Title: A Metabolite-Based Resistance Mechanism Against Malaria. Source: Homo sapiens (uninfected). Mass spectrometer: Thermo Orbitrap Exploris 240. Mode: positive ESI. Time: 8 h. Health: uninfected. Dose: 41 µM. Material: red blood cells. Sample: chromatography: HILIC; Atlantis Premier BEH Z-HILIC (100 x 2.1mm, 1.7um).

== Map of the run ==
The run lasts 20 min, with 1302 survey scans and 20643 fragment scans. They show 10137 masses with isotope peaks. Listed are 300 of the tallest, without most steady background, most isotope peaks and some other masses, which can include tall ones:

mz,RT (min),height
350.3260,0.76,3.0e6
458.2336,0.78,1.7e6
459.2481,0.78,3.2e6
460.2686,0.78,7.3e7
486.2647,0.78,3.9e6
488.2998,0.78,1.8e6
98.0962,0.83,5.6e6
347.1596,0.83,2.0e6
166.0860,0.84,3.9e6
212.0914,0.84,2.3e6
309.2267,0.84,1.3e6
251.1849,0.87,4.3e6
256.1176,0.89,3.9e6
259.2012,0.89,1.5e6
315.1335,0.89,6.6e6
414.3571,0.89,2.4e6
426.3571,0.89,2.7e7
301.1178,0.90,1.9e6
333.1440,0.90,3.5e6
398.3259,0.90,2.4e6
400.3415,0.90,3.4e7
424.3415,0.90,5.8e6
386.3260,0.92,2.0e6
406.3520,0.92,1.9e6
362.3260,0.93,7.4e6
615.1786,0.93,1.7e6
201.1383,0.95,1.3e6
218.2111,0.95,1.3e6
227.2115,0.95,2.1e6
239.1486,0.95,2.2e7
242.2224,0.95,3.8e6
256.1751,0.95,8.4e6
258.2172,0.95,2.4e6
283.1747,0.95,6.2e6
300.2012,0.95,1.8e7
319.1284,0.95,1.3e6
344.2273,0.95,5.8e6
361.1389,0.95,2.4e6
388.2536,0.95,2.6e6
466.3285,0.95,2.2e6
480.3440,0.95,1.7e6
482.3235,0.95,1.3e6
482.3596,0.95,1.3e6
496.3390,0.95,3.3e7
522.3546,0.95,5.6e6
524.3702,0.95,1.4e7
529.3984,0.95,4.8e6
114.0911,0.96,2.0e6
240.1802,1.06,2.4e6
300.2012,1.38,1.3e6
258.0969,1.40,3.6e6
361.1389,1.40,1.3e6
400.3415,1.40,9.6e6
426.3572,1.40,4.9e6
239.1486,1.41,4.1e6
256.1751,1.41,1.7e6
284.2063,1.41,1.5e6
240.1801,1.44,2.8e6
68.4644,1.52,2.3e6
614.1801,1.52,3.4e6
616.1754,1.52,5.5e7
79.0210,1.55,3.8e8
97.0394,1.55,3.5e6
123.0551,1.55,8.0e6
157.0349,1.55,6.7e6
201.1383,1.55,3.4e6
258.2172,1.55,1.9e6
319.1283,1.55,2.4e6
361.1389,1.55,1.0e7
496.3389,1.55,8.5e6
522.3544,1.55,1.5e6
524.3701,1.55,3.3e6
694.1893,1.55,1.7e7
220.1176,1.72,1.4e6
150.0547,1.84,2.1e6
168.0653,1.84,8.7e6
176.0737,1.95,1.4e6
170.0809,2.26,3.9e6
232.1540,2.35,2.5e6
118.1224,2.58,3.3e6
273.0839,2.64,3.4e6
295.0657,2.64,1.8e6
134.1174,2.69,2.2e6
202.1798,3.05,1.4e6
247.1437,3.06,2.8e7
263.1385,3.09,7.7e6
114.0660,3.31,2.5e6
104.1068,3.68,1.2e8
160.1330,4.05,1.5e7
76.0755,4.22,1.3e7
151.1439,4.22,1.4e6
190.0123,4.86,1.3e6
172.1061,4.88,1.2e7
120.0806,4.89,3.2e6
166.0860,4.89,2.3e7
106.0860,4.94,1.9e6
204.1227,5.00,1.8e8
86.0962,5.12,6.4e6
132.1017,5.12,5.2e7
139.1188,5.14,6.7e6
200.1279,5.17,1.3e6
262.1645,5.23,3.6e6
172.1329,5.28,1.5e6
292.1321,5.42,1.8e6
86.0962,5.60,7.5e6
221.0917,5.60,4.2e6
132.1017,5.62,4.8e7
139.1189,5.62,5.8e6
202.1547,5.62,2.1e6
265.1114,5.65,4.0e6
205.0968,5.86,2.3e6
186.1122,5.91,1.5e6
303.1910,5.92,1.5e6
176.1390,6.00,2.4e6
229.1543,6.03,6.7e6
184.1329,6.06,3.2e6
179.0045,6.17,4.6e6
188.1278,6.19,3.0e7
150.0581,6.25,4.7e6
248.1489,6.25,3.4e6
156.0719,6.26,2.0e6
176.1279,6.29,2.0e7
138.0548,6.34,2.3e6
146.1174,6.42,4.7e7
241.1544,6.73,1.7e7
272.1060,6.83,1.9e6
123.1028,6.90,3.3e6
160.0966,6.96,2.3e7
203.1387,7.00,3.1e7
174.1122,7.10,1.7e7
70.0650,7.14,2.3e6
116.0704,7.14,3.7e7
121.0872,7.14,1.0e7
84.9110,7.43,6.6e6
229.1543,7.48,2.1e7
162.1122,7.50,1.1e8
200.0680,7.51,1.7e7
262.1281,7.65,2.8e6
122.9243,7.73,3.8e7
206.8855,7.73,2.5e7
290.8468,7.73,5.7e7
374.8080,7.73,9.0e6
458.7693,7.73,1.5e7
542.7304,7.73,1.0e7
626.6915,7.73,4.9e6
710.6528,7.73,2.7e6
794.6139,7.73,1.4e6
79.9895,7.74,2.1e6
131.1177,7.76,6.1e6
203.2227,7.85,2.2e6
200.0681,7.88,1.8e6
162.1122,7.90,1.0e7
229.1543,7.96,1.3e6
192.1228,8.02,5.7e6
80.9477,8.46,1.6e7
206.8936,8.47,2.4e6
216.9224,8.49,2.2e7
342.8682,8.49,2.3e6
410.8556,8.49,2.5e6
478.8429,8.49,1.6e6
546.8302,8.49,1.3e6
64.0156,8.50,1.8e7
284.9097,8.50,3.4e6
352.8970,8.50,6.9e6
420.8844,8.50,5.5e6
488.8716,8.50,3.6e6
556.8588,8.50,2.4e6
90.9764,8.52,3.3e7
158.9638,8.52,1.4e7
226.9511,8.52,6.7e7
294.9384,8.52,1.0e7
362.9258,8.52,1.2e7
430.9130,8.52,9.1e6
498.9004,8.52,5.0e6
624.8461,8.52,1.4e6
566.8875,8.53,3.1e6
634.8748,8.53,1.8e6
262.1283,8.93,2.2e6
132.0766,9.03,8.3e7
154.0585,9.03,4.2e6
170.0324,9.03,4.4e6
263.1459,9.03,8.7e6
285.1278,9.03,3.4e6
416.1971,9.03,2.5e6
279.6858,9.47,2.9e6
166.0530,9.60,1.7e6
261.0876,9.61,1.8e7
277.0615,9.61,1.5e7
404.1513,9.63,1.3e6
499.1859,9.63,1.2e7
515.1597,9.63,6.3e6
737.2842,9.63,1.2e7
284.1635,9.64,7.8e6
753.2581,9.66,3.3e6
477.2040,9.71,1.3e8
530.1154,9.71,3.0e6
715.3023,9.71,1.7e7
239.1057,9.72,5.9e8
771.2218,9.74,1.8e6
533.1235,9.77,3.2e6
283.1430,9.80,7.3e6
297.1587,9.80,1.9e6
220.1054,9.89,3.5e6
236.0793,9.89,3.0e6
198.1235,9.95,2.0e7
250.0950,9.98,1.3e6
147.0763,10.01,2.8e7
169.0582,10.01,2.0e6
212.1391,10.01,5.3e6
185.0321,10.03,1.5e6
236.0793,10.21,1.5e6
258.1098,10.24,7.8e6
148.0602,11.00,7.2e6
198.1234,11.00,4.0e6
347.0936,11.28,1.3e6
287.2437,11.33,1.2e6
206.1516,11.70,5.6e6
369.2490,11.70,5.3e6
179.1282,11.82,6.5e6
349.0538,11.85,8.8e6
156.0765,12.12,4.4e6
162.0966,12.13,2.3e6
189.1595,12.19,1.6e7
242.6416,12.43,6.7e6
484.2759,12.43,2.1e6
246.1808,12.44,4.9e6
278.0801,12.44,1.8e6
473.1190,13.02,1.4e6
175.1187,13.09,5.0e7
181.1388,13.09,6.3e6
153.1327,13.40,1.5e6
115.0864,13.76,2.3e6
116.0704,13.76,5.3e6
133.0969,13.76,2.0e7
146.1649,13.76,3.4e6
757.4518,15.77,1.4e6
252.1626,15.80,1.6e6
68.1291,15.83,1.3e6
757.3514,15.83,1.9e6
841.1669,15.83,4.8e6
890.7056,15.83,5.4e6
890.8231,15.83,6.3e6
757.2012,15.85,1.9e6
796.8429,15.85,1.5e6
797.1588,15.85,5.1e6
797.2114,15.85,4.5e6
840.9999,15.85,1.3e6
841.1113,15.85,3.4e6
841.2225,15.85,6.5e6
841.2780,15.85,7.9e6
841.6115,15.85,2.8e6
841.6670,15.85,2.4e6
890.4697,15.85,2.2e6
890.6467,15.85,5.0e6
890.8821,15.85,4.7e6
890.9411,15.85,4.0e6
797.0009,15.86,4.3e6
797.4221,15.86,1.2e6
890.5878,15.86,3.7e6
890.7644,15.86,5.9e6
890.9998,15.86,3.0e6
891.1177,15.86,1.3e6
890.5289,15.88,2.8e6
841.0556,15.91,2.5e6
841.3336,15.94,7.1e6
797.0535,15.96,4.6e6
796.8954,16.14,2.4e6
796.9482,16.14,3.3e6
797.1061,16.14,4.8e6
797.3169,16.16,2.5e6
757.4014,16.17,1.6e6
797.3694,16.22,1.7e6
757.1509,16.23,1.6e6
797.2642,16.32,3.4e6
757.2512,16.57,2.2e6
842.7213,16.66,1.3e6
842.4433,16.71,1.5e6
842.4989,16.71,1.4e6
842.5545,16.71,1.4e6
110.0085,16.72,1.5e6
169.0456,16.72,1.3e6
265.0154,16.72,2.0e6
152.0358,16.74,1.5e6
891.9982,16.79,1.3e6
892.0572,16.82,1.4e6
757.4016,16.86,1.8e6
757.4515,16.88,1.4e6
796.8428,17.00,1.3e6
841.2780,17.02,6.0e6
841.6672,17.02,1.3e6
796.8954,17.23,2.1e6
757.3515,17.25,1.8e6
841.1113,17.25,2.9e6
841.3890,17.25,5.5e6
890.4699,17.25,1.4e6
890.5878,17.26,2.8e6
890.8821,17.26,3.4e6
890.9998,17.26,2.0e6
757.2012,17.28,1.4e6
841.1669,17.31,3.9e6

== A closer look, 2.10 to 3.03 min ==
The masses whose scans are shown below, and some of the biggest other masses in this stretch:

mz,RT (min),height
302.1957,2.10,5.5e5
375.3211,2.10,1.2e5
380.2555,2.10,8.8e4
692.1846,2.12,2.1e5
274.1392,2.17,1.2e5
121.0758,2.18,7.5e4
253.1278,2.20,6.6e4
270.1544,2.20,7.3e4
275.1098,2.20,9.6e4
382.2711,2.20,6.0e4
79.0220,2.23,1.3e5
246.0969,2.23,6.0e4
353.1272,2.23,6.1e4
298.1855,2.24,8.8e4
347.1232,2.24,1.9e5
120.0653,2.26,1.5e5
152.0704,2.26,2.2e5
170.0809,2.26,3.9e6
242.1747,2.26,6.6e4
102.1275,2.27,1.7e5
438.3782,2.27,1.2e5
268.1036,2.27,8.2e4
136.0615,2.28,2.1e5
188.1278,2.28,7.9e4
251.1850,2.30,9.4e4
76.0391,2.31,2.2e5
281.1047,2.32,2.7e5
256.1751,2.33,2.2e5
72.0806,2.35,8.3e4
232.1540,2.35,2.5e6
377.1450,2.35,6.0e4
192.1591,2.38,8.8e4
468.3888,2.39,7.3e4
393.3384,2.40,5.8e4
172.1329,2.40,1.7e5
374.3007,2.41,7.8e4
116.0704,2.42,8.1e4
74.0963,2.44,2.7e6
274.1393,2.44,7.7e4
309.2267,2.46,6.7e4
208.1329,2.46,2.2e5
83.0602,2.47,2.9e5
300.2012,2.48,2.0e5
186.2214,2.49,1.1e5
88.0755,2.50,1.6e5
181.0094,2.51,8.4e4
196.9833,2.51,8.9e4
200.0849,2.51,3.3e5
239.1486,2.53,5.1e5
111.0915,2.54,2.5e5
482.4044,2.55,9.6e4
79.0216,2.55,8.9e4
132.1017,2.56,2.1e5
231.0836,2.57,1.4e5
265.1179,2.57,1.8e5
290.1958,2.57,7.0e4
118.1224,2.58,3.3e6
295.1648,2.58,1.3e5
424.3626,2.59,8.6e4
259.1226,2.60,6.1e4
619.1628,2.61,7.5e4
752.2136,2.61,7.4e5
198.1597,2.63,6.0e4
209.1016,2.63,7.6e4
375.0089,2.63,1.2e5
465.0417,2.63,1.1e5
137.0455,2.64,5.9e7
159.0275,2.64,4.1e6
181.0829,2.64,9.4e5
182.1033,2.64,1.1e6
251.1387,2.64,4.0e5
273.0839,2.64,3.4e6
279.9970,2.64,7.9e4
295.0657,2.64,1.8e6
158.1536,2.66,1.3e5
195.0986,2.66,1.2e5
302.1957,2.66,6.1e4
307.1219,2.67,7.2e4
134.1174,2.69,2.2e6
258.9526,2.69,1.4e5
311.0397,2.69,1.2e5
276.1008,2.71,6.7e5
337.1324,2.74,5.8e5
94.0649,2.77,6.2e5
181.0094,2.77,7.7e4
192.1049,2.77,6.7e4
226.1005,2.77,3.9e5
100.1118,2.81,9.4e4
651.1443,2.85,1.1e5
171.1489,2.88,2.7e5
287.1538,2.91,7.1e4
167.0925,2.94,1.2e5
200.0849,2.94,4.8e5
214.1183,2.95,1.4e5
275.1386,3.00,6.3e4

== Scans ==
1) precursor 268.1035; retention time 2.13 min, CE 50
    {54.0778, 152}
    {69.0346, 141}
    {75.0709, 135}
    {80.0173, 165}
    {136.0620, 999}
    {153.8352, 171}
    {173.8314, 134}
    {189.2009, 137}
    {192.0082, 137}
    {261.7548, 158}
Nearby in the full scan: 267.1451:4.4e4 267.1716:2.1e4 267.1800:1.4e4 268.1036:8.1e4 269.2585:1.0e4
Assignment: Ion formula probably C10H14N5O4+. Much of the strong signal is not assigned to this ion.

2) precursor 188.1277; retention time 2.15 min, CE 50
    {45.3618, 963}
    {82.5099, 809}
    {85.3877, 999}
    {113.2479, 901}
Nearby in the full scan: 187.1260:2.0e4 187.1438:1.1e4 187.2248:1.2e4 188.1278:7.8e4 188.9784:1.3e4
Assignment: Ion formula probably C9H18NO3+. This scan alone may not settle the call. Much of the strong signal is not assigned to this ion.

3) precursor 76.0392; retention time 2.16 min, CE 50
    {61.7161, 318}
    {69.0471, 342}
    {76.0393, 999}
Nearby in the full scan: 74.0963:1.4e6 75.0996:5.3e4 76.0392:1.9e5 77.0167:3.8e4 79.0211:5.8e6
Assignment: Ion formula probably C2H6NO2+. This scan alone may not settle the call.

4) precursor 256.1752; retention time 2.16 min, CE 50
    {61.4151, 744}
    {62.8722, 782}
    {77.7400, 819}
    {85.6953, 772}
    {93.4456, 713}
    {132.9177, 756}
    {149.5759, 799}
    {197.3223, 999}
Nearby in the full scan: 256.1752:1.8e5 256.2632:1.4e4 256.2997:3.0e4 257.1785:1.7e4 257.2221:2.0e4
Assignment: The ion is C10H26NO6+. This ion alone may not settle the call. Much of the strong signal is not assigned to this ion.

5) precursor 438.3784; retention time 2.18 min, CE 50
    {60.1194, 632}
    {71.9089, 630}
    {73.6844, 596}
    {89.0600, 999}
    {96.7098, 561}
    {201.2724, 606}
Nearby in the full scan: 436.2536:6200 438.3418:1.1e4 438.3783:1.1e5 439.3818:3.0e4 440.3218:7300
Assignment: Ion formula probably C23H52NO6+. This scan alone may not settle the call. Much of the strong signal is not assigned to this ion.

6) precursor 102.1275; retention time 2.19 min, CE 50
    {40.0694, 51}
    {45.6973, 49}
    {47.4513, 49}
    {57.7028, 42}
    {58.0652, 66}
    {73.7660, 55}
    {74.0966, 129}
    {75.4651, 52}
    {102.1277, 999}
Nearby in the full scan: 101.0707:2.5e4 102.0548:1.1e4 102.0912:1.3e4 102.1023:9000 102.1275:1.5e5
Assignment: Ion C6H16N+, likely [M+H]+ of C6H15N; structure open.

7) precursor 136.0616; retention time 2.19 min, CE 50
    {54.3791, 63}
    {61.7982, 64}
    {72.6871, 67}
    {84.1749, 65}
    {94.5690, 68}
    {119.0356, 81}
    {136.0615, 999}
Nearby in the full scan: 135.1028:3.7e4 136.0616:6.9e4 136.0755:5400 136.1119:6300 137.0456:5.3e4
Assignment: The ion is C5H6N5+. This scan alone may not settle the call.

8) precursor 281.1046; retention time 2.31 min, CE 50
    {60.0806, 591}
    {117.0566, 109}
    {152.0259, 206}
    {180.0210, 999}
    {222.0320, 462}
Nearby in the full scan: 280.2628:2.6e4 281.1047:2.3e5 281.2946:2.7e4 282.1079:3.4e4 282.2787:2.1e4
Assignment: The ion is C14H18ClN2O2+. Estimated probability 1.00.
Assigned peaks:
  222.0320 = C11H9ClNO2+ (C3H9N lost)
  180.0210 = C9H7ClNO+ (C5H11NO lost)
  152.0259 = C8H7ClN+ (C6H11NO2 lost)
  117.0566 = C8H7N+•
  60.0806 = C3H10N+

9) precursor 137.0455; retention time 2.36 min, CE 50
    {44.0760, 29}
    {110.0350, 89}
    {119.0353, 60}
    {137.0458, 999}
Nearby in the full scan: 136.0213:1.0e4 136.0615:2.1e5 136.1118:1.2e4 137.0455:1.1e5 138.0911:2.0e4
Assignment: [M+H]+ of C5H4N4O; probably Allopurinol, Oc1ncnc2n[nH]cc12 or a near isomer. Estimated probability 0.70.
Assigned peaks:
  137.0458 = precursor
  119.0353 = C5H3N4+ (H2O lost)
  110.0350 = C4H4N3O+ (HCN lost)
Candidates for C5H4N4O [M+H]+, with the chance of each:
  Allopurinol, Oc1ncnc2n[nH]cc12: 0.31
  Hypoxanthine, Oc1ncnc2nc[nH]c12: 0.10
  8H-purin-2-ol, Oc1ncc2c(n1)=NCN=2: 0.06
  other: 0.53

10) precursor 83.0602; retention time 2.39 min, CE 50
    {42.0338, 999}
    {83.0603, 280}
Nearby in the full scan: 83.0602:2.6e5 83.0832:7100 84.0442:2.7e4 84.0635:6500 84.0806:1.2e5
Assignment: The ion is C4H7N2+. This scan alone may not settle the call. Estimated probability 0.98.
Assigned peaks:
  83.0603 = precursor
  42.0338 = C2H4N+ (C2H3N lost)

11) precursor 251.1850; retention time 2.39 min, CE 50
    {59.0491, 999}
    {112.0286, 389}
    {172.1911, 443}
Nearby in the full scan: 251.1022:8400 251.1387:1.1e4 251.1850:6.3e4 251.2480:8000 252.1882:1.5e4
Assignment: Ion formula probably C12H27O5+. Estimated probability 0.79.
Assigned peaks:
  59.0491 = C3H7O+ (C9H20O4 lost)
Candidates for C12H26O5 [M+H]+, with the chance of each:
  Tetrapropylene glycol, CC(O)COC(C)COC(C)COC(C)CO: 0.37
  other: 0.63

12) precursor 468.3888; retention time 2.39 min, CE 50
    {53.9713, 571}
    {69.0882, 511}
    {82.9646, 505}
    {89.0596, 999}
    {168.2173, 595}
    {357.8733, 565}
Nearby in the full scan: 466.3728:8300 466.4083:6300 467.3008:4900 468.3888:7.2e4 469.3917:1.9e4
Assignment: Ion formula probably C24H54NO7+. This scan alone may not settle the call. Much of the strong signal is not assigned to this ion.

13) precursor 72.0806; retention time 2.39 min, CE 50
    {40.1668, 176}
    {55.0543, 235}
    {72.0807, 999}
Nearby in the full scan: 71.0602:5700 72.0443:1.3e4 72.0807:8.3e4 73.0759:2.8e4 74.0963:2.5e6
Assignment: The ion is C4H10N+. This scan alone may not settle the call. Estimated probability 0.98.
Assigned peaks:
  72.0807 = precursor
  55.0543 = C4H7+ (NH3 lost)

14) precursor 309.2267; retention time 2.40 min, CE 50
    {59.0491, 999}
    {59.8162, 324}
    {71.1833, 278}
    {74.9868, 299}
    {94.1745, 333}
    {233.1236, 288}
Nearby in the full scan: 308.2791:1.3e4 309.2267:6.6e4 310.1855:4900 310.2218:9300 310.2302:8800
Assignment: Ion C15H33O6+, likely [M+H]+ of C15H32O6; structure open. Much of the strong signal is not assigned to this ion.

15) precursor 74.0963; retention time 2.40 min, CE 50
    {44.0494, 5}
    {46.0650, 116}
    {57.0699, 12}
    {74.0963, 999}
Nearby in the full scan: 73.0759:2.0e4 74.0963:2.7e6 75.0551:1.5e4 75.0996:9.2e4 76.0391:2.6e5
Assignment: The ion is C4H12N+. May be an in-source fragment. Estimated probability 1.00.
Assigned peaks:
  74.0963 = precursor
  57.0699 = C4H9+ (NH3 lost)
  46.0650 = C2H8N+ (C2H4 lost)
  44.0494 = C2H6N+ (C2H6 lost)

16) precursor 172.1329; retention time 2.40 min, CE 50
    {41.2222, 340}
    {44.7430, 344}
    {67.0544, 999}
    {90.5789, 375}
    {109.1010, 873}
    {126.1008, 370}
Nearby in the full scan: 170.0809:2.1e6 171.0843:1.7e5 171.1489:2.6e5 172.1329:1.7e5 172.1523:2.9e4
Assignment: The ion is C9H18NO2+. Estimated probability 1.00. Class: Carboxylic acids and derivatives.
Assigned peaks:
  109.1010 = C8H13+ (CH5NO2 lost)
  67.0544 = C5H7+ (C4H11NO2 lost)

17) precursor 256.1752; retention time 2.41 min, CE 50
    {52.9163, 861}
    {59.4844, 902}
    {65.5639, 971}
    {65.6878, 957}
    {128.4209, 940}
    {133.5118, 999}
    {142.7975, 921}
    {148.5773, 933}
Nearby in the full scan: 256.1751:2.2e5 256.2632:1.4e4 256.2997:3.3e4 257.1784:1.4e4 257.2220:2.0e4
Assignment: The ion is C10H26NO6+. This ion alone may not settle the call. Much of the strong signal is not assigned to this ion.

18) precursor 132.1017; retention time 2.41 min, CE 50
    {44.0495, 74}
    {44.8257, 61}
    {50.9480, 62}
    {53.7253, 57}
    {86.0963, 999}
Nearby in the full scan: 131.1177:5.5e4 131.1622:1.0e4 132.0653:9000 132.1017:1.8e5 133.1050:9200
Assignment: Ion C6H14NO2+, likely [M+H]+ of C6H13NO2; structure open. Estimated probability 0.85. Class: Carboxylic acids and derivatives.
Assigned peaks:
  86.0963 = C5H12N+ (CH2O2 lost)
  44.0495 = C2H6N+ (C4H8O2 lost)

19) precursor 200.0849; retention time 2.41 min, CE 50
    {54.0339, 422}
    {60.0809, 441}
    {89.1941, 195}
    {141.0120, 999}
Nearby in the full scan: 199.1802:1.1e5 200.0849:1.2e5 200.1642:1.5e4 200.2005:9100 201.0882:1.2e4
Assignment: Ion formula probably C8H14N3OS+. Estimated probability 0.89.
Assigned peaks:
  141.0120 = C5H5N2OS+ (C3H9N lost)
  60.0809 = C3H10N+ (C5H4N2OS lost)
  54.0339 = C3H4N+ (C5H10N2OS lost)

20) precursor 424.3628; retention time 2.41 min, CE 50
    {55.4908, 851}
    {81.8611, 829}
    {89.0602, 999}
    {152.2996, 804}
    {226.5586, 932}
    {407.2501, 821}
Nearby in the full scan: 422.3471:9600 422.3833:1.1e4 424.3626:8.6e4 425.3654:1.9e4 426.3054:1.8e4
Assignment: Ion formula probably C22H50NO6+. This scan alone may not settle the call. Much of the strong signal is not assigned to this ion.

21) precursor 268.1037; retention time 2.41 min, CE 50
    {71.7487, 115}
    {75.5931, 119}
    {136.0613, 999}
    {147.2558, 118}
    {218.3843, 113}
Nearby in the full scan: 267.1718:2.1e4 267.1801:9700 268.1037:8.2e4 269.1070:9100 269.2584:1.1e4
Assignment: The ion is C10H14N5O4+. This scan alone may not settle the call. Estimated probability 0.95.
Assigned peaks:
  136.0613 = C5H6N5+ (C5H8O4 lost)
Candidates for C10H13N5O4 [M+H]+, with the chance of each:
  2-(hydroxymethyl)-5-(2-imino-1H-purin-9-yl)oxolane-3,4-diol, N=c1nc2c(c[nH]1)ncn2C1OC(CO)C(O)C1O: 0.14
  Adenosine, Nc1ncnc2c1ncn2C1OC(CO)C(O)C1O: 0.04
  2-(6-aminopurin-9-yl)oxane-3,4,5-triol, Nc1ncnc2c1ncn2C1OCC(O)C(O)C1O: 0.03
  other: 0.79

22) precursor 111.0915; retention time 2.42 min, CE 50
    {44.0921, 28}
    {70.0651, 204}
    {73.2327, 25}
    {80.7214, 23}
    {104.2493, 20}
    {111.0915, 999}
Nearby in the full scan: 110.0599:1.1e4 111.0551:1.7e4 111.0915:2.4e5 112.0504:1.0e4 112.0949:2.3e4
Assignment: The ion is C6H11N2+. This scan alone may not settle the call. Estimated probability 0.97.
Assigned peaks:
  111.0915 = precursor
  70.0651 = C4H8N+ (C2H3N lost)

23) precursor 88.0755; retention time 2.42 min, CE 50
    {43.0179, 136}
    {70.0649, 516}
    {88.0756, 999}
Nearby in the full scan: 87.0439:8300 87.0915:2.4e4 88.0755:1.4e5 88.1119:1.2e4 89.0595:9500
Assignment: Ion C4H10NO+, likely [M+H]+ of C4H9NO; structure open. Estimated probability 0.88.
Assigned peaks:
  88.0756 = precursor
  70.0649 = C4H8N+ (H2O lost)
  43.0179 = C2H3O+ (C2H7N lost)
Candidates for C4H9NO [M+H]+, with the chance of each:
  Dimethylacetamide, CC(=O)N(C)C: 0.24
  3-aminobutan-2-one, CC(=O)C(C)N: 0.07
  pyrrolidin-3-ol, OC1CCNC1: 0.04
  2-(1-Aziridinyl)ethanol, OCCN1CC1: 0.03
  other: 0.62

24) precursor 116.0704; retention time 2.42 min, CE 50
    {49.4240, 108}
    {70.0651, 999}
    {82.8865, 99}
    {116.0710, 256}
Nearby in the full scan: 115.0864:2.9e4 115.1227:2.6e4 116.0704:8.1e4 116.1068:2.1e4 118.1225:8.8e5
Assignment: Ion C5H10NO2+, likely [M+H]+ of C5H9NO2; structure open. Estimated probability 0.80. Class: Carboxylic acids and derivatives. This scan alone may not settle the call.
Assigned peaks:
  116.0710 = precursor
  70.0651 = C4H8N+ (CH2O2 lost)
Candidates for C5H9NO2 [M+H]+, with the chance of each:
  Proline, O=C(O)C1CCCN1: 0.33
  other: 0.67

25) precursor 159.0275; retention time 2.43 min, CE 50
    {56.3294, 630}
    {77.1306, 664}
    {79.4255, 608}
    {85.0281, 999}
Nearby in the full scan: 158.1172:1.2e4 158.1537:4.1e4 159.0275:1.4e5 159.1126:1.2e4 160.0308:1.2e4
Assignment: Comes out with scan 9, and the two masses fit one molecule, C5H4N4O, as [M+H]+ there and [M+Na]+ here. That would make the ion C5H4N4NaO+.

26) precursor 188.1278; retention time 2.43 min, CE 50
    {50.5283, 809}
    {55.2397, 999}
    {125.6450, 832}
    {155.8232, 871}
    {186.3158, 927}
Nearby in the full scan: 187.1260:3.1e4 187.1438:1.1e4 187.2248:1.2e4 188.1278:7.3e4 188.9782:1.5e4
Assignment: Ion formula probably C9H18NO3+. This scan alone may not settle the call. Much of the strong signal is not assigned to this ion.

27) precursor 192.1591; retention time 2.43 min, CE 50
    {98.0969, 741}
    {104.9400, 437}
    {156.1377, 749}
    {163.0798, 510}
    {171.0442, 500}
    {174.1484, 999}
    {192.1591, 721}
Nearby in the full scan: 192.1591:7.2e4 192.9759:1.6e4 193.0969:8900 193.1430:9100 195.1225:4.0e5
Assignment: Tentatively Triisopropanolamine, CC(O)CN(CC(C)O)CC(C)O (C9H21NO3, [M+H]+). Estimated probability 0.56.
Assigned peaks:
  192.1591 = precursor
  174.1484 = C9H20NO2+ (H2O lost)
  156.1377 = C9H18NO+ (2 H2O lost)
  98.0969 = C6H12N+
Candidates for C9H21NO3 [M+H]+, with the chance of each:
  Triisopropanolamine, CC(O)CN(CC(C)O)CC(C)O: 0.56
  CC(NCCCCCCO)C(O)O (in silico): 0.04
  other: 0.40

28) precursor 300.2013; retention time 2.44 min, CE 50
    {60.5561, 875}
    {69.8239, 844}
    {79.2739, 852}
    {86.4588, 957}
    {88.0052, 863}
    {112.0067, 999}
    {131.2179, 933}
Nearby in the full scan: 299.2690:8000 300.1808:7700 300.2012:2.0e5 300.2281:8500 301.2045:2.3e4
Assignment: The ion is C12H30NO7+. This scan alone may not settle the call. Much of the strong signal is not assigned to this ion.

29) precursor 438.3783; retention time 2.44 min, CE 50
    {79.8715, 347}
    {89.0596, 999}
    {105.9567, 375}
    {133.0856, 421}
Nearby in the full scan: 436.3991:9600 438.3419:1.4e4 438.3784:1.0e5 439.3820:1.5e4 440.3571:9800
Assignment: Ion formula probably C23H52NO6+. Estimated probability 0.56.
Candidates for C23H48O6 [M+NH4]+, with the chance of each:
  2-[2-[2-[2-(2-tridecoxyethoxy)ethoxy]ethoxy]ethoxy]ethanol, CCCCCCCCCCCCCOCCOCCOCCOCCOCCO: 0.15
  other: 0.85

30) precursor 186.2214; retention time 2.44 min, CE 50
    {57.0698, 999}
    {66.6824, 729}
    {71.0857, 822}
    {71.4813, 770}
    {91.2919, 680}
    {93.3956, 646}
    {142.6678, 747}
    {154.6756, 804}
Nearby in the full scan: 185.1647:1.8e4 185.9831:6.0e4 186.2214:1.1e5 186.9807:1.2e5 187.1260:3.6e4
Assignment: The ion is C12H28N+. Much of the strong signal is not assigned to this ion.

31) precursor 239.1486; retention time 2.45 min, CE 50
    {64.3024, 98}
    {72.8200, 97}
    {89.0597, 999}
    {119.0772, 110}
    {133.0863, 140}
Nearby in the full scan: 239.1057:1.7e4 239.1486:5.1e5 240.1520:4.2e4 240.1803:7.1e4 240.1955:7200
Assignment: Tentatively pentaethylene glycol, OCCOCCOCCOCCOCCO (C10H22O6, [M+H]+). Estimated probability 0.65.
Assigned peaks:
  133.0863 = C6H13O3+ (C4H10O3 lost)
  89.0597 = C4H9O2+ (C6H14O4 lost)
Candidates for C10H22O6 [M+H]+, with the chance of each:
  pentaethylene glycol, OCCOCCOCCOCCOCCO: 0.65
  other: 0.35

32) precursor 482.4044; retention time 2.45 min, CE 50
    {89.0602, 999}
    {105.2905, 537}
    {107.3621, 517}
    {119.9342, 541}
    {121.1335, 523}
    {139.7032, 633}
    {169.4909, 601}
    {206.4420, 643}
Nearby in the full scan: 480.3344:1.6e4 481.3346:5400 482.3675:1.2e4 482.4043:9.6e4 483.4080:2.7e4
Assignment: The ion is C25H56NO7+. This scan alone may not settle the call. Much of the strong signal is not assigned to this ion.

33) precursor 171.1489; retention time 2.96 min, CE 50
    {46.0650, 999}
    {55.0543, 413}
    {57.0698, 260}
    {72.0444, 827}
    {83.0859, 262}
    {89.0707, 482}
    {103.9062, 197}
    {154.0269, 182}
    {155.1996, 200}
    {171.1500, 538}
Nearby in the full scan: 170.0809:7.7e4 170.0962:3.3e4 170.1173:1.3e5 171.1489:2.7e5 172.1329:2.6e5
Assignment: Best structure, with high confidence: 3-Cyclohexyl-1,1-dimethylurea, CN(C)C(=O)NC1CCCCC1 (C9H18N2O, [M+H]+). Estimated probability 0.90. Class: Organic carbonic acids and derivatives.
Assigned peaks:
  171.1500 = precursor
  89.0707 = C3H9N2O+ (C6H10 lost)
  83.0859 = C6H11+ (C3H8N2O lost)
  72.0444 = C3H6NO+ (C6H13N lost)
  57.0698 = C4H9+ (C5H10N2O lost)
  55.0543 = C4H7+ (C5H12N2O lost)
  46.0650 = C2H8N+ (C7H11NO lost)
Candidates for C9H18N2O [M+H]+, with the chance of each:
  3-Cyclohexyl-1,1-dimethylurea, CN(C)C(=O)NC1CCCCC1: 0.90
  other: 0.10

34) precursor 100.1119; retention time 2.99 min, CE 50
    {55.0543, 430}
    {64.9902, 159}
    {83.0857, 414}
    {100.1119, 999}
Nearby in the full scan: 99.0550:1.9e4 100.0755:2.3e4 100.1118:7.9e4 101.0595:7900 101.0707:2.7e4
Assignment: The ion is C6H14N+. Estimated probability 1.00.
Assigned peaks:
  100.1119 = precursor
  83.0857 = C6H11+ (NH3 lost)
  55.0543 = C4H7+ (C2H7N lost)

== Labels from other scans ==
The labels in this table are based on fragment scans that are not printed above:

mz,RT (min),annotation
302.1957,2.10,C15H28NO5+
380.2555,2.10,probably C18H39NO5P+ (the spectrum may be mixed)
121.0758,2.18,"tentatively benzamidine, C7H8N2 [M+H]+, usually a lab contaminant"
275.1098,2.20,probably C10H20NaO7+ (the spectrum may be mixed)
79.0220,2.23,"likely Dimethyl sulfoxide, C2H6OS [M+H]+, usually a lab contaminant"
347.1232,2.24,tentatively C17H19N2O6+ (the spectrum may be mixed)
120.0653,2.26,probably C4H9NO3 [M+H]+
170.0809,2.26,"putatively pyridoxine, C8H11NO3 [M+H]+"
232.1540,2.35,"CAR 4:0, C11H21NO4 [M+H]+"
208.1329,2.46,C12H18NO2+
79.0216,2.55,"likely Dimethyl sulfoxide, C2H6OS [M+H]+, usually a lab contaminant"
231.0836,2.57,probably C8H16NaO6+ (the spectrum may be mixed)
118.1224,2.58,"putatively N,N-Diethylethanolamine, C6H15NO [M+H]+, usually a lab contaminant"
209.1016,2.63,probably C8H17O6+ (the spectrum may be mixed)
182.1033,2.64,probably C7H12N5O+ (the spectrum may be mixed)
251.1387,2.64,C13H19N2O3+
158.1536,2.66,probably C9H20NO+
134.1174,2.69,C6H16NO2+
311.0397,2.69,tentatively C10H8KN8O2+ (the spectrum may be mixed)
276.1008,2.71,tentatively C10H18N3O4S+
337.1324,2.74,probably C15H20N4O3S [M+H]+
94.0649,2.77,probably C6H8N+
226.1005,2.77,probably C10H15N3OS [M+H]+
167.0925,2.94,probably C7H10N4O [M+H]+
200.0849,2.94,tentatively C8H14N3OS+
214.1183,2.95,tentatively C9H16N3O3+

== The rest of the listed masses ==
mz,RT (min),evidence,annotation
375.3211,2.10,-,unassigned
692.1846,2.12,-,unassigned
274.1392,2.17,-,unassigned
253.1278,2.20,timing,probably [M+H]+ of the molecule that gives 275.1098 (C10H20O7)
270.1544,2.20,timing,probably [M+NH4]+ of the molecule that gives 275.1098 (C10H20O7)
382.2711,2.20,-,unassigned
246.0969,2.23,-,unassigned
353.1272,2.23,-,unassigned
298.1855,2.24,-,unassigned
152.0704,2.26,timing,probably [M+H-H2O]+ of the molecule that gives 170.0809 (putatively pyridoxine)
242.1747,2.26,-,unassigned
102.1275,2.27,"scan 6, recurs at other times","probably C6H15N [M+H]+ (perhaps background, or a peak's tail)"
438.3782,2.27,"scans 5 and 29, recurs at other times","tentatively C23H52NO6+ (the spectrum may be mixed) (perhaps background, or a peak's tail)"
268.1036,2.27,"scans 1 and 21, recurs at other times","tentatively C10H14N5O4+ (the spectrum may be mixed) (perhaps background, or a peak's tail)"
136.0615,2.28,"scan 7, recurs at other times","probably C5H6N5+ (perhaps background, or a peak's tail)"
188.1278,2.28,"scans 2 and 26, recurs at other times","tentatively C9H18NO3+ (the spectrum may be mixed) (perhaps background, or a peak's tail)"
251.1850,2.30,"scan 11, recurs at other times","tentatively C12H27O5+ (perhaps background, or a peak's tail)"
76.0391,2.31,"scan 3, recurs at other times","tentatively C2H6NO2+ (perhaps background, or a peak's tail)"
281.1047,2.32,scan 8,C14H18ClN2O2+
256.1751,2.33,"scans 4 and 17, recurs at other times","probably C10H26NO6+ (the spectrum may be mixed) (perhaps background, or a peak's tail)"
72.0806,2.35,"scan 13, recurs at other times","probably C4H10N+ (perhaps background, or a peak's tail)"
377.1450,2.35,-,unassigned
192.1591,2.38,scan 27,"tentatively Triisopropanolamine, C9H21NO3 [M+H]+, usually a lab contaminant"
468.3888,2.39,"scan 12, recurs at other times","tentatively C24H54NO7+ (the spectrum may be mixed) (perhaps background, or a peak's tail)"
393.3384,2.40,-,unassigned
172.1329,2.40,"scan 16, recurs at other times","C9H18NO2+ (perhaps background, or a peak's tail)"
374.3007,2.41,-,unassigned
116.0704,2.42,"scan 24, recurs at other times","probably C5H9NO2 [M+H]+ (perhaps background, or a peak's tail)"
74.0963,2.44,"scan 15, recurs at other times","C4H12N+ (perhaps background, or a peak's tail)"
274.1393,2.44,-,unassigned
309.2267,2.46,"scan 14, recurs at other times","probably C15H32O6 [M+H]+ (the spectrum may be mixed) (perhaps background, or a peak's tail)"
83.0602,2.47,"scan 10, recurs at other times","probably C4H7N2+ (perhaps background, or a peak's tail)"
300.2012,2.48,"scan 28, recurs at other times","probably C12H30NO7+ (the spectrum may be mixed) (perhaps background, or a peak's tail)"
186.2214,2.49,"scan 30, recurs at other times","probably C12H28N+ (the spectrum may be mixed) (perhaps background, or a peak's tail)"
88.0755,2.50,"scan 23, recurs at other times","probably C4H9NO [M+H]+ (perhaps background, or a peak's tail)"
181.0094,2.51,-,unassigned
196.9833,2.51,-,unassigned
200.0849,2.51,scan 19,tentatively C8H14N3OS+
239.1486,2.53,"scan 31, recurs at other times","tentatively pentaethylene glycol, C10H22O6 [M+H]+, usually a lab contaminant (perhaps background, or a peak's tail)"
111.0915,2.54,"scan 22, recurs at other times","probably C6H11N2+ (perhaps background, or a peak's tail)"
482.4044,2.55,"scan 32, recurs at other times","probably C25H56NO7+ (the spectrum may be mixed) (perhaps background, or a peak's tail)"
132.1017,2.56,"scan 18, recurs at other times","probably C6H13NO2 [M+H]+ (perhaps background, or a peak's tail)"
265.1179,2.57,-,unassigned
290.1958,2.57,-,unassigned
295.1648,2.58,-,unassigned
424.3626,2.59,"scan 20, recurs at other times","tentatively C22H50NO6+ (the spectrum may be mixed) (perhaps background, or a peak's tail)"
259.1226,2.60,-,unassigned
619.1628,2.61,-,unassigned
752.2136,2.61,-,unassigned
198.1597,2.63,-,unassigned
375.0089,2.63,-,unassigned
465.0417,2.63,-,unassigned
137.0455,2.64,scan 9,"likely Allopurinol or an isomer, C5H4N4O [M+H]+"
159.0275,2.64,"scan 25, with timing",probably [M+Na]+ of the molecule that gives 137.0455 (likely Allopurinol or an isomer)
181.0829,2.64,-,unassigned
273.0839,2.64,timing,probably [2M+H]+ of the molecule that gives 137.0455 (likely Allopurinol or an isomer)
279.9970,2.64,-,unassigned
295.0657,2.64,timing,probably [2M+Na]+ of the molecule that gives 137.0455 (likely Allopurinol or an isomer)
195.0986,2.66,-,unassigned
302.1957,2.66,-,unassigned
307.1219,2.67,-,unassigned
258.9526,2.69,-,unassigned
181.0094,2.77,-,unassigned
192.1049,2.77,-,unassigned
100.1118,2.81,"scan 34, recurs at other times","C6H14N+ (perhaps background, or a peak's tail)"
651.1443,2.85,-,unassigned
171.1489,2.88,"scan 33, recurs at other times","3-Cyclohexyl-1,1-dimethylurea, C9H18N2O [M+H]+ (perhaps background, or a peak's tail)"
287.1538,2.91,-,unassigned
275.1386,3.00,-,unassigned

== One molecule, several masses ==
- At 2.20 min, 3 masses probably come from one molecule, C10H20O7: 275.1098 [M+Na]+, 253.1278 [M+H]+ and 270.1544 [M+NH4]+.
- At 2.26 min, 2 masses probably come from one molecule, putatively pyridoxine (C8H11NO3): 170.0809 [M+H]+ and 152.0704 [M+H-H2O]+.
- At 2.64 min, 4 masses probably come from one molecule, likely Allopurinol or an isomer (C5H4N4O): 137.0455 [M+H]+, 159.0275 [M+Na]+, 273.0839 [2M+H]+ and 295.0657 [2M+Na]+.